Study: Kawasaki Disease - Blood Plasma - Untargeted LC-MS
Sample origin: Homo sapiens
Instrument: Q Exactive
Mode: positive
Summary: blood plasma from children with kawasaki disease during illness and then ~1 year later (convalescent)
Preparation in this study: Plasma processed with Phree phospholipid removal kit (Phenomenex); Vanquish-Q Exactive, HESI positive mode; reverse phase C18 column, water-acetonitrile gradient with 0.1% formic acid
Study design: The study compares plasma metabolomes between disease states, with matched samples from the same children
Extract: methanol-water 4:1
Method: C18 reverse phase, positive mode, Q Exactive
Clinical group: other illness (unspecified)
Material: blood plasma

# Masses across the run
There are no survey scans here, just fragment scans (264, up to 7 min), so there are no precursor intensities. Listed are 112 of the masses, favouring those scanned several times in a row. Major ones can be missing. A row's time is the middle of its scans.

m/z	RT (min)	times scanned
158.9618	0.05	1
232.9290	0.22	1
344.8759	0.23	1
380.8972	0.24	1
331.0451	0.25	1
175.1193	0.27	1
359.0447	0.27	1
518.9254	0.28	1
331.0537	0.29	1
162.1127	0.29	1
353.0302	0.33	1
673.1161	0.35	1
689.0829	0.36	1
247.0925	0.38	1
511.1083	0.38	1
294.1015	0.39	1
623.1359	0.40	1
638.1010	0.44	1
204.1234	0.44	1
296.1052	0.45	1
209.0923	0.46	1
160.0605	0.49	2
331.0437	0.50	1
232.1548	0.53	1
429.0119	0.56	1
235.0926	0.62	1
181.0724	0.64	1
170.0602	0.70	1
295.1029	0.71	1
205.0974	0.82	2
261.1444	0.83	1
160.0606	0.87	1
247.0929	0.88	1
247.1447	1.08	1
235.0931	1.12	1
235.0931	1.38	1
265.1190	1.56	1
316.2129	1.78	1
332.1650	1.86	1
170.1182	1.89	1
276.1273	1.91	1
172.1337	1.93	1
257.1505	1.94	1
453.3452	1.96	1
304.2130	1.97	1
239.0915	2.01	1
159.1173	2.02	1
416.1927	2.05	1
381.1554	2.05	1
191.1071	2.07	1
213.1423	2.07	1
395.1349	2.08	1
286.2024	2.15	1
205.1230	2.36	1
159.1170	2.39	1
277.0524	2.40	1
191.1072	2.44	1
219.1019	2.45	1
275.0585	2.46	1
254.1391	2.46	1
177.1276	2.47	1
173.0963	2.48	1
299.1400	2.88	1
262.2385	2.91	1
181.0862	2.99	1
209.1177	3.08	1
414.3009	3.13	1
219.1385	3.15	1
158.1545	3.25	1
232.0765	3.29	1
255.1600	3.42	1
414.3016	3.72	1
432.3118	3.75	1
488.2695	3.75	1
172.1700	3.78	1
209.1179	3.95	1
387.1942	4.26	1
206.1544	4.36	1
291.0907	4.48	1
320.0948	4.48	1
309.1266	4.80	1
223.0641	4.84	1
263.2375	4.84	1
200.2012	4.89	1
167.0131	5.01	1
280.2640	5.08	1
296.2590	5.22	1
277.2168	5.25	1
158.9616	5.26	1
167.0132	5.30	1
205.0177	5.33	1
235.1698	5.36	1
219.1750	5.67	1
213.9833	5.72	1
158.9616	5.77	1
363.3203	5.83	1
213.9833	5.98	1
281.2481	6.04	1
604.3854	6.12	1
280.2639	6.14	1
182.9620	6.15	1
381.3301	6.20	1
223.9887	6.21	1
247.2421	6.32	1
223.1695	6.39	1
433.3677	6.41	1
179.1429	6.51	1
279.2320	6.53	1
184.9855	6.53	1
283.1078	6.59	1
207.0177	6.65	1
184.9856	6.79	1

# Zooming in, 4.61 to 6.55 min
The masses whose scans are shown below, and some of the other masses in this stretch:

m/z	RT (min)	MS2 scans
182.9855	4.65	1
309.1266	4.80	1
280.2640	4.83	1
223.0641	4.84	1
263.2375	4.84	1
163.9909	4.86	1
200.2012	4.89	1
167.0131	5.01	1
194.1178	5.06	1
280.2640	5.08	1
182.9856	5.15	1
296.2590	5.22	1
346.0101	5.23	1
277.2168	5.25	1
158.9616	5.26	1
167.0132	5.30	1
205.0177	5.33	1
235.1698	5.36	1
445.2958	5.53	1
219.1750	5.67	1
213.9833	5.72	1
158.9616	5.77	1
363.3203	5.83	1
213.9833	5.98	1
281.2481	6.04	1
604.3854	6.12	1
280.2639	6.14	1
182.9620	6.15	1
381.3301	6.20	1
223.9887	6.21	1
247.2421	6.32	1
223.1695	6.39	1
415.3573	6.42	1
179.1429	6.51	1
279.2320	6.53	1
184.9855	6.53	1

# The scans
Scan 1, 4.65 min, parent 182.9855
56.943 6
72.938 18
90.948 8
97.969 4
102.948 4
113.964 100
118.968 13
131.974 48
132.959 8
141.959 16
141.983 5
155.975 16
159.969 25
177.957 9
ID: Reads as inorganic or metal-containing ion.

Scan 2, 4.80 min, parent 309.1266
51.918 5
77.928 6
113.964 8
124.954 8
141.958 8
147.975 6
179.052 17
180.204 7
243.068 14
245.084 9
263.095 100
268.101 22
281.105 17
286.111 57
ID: Probably not a sample metabolite as such: iron adduct ion, FeC14H25N2O2+.

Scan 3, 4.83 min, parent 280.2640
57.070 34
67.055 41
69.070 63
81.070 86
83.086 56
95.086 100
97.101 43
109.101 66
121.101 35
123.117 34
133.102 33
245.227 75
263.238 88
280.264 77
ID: Tentatively the lipid FA 18:2 amide (C18H33NO, [M+H]+).
Peak formulas, by exact mass: 57.070: C4H9+; 67.055: C5H7+; 69.070: C5H9+; 81.070: C6H9+; 83.086: C6H11+; 95.086: C7H11+; 97.101: C7H13+; 109.101: C8H13+; 121.101: C9H13+; 123.117: C9H15+; 133.102: C10H13+; 245.227: C18H29+ (H2O + NH3 lost); 263.238: C18H31O+ (NH3 lost); 280.264: C18H34NO+ precursor

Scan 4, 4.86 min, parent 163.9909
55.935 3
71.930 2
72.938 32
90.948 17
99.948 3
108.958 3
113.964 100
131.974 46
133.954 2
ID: Reads as inorganic or metal-containing ion.

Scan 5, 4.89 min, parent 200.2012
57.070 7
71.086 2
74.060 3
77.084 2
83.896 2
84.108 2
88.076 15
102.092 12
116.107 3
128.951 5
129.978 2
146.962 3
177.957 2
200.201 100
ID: Ion C12H26NO+, likely [M+H]+ of C12H25NO; structure open.
Possible structures for C12H25NO [M+H]+ (probability): 38% Dodecanamide, CCCCCCCCCCCC(N)=O; 6% N,N-Dimethyldecanamide, CCCCCCCCCC(=O)N(C)C; 56% none of these
Peak formulas, by exact mass: 57.070: C4H9+; 71.086: C5H11+; 74.060: C3H8NO+; 88.076: C4H10NO+; 102.092: C5H12NO+ (C7H14 lost); 116.107: C6H14NO+ (C6H12 lost); 200.201: C12H26NO+ precursor

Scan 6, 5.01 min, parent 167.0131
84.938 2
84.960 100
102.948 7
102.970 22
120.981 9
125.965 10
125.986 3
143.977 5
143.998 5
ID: Reads as inorganic or metal-containing ion.

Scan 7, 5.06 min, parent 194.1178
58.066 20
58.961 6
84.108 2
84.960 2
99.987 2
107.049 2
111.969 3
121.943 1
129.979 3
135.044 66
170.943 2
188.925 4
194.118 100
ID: Best ion formula, uncertain: C11H16NO2+. The call may need more than this one scan.
Possible structures for C11H16NO2 [M]+ (probability): 41% (4-carboxyphenyl)methyl-trimethylazanium, C[N+](C)(C)Cc1ccc(C(=O)O)cc1; 4% (3-carboxyphenyl)methyl-trimethylazanium, C[N+](C)(C)Cc1cccc(C(=O)O)c1; 55% none of these
Peak formulas, by exact mass: 58.066: C3H8N+; 135.044: C8H7O2+ (C3H9N lost); 194.118: C11H16NO2+ precursor

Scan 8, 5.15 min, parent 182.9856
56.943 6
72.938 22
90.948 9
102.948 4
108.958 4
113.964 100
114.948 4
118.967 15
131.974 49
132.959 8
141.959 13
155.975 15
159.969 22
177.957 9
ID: Reads as inorganic or metal-containing ion.

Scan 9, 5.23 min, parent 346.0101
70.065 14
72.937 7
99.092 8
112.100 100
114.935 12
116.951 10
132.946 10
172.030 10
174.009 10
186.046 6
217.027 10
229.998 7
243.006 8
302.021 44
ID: Losses from the precursor: CO2 to 302.021. Small ions: 99.092 C5H11N2+, 70.065 C4H8N+. No confident formula. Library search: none.

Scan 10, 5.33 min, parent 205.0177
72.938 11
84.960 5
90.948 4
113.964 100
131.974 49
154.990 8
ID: Reads as inorganic or metal-containing ion.

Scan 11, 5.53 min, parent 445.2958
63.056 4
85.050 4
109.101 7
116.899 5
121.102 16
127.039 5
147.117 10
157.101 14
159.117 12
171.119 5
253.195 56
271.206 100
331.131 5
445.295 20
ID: Ion C27H41O5+, likely [M+H]+ of C27H40O5; structure open.
Peak formulas, by exact mass: 109.101: C8H13+; 121.102: C9H13+; 127.039: C6H7O3+; 147.117: C11H15+; 157.101: C12H13+; 159.117: C12H15+; 253.195: C19H25+; 271.206: C19H27O+; 445.295: C27H41O5+ precursor

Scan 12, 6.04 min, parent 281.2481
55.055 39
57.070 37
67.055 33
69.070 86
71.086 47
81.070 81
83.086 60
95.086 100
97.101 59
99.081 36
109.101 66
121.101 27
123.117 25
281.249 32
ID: The ion is C18H33O2+. Class: Fatty Acyls.
Peak formulas, by exact mass: 55.055: C4H7+; 57.070: C4H9+; 67.055: C5H7+; 69.070: C5H9+; 71.086: C5H11+; 81.070: C6H9+; 83.086: C6H11+; 95.086: C7H11+; 97.101: C7H13+; 99.081: C6H11O+; 109.101: C8H13+; 121.101: C9H13+; 123.117: C9H15+; 281.249: C18H33O2+ precursor

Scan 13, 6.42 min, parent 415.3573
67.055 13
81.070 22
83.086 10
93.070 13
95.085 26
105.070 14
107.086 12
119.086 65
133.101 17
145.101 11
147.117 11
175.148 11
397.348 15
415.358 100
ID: The ion is C28H47O2+.
Peak formulas, by exact mass: 67.055: C5H7+; 81.070: C6H9+; 83.086: C6H11+; 93.070: C7H9+; 95.085: C7H11+; 105.070: C8H9+; 107.086: C8H11+; 119.086: C9H11+; 133.101: C10H13+; 145.101: C11H13+; 147.117: C11H15+; 175.148: C13H19+; 397.348: C28H45O+ (H2O lost); 415.358: C28H47O2+ precursor

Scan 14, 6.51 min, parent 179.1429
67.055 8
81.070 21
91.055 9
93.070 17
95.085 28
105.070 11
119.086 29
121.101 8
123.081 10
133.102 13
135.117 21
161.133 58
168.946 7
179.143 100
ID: The ion is C12H19O+.
Possible structures for C12H18O [M+H]+ (probability): 11% 2-(cyclohexen-1-yl)cyclohexan-1-one, O=C1CCCCC1C1=CCCCC1; 89% none of these
Peak formulas, by exact mass: 67.055: C5H7+; 81.070: C6H9+ (C6H10O lost); 91.055: C7H7+ (C5H12O lost); 93.070: C7H9+ (C5H10O lost); 95.085: C7H11+ (C5H8O lost); 105.070: C8H9+ (C4H10O lost); 119.086: C9H11+ (C3H8O lost); 121.101: C9H13+ (C3H6O lost); 123.081: C8H11O+ (C4H8 lost); 133.102: C10H13+ (C2H6O lost); 135.117: C10H15+ (C2H4O lost); 161.133: C12H17+ (H2O lost); 179.143: C12H19O+ precursor

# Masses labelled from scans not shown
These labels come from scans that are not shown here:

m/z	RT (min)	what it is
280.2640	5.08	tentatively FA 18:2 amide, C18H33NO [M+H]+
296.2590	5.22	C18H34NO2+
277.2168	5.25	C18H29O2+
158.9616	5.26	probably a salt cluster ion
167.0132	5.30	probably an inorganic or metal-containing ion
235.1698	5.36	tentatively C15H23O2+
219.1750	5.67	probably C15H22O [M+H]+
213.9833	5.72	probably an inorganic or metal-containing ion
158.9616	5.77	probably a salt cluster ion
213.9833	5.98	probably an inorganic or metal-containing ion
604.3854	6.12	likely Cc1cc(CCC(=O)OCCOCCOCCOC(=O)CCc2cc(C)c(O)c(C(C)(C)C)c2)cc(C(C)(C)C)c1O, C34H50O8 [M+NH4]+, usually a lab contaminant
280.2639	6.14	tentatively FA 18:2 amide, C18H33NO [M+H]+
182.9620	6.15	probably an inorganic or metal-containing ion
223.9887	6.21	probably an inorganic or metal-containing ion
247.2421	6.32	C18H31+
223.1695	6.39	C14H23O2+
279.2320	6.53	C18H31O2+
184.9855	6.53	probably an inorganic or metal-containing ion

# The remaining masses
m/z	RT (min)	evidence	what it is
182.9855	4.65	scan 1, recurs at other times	probably an inorganic or metal-containing ion (perhaps background, or a peak's tail)
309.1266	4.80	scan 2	probably an iron adduct ion
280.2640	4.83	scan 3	tentatively FA 18:2 amide, C18H33NO [M+H]+
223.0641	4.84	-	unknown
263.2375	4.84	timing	probably [M+H-NH3]+ of the molecule that gives 280.2640 (tentatively FA 18:2 amide)
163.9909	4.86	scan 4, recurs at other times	probably an inorganic or metal-containing ion (perhaps background, or a peak's tail)
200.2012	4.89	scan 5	probably C12H25NO [M+H]+
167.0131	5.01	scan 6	probably an inorganic or metal-containing ion
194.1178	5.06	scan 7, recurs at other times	tentatively C11H16NO2+ (perhaps background, or a peak's tail)
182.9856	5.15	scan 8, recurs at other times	probably an inorganic or metal-containing ion (perhaps background, or a peak's tail)
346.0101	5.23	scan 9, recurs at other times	unknown (perhaps background, or a peak's tail)
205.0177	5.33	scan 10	probably an inorganic or metal-containing ion
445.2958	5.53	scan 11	probably C27H40O5 [M+H]+
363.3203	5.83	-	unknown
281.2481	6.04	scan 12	C18H33O2+
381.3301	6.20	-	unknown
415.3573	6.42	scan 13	C28H47O2+
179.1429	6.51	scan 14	C12H19O+

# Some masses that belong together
- At 4.83 min, 2 masses probably come from one molecule, tentatively FA 18:2 amide (C18H33NO): 280.2640 [M+H]+ and 263.2375 [M+H-NH3]+.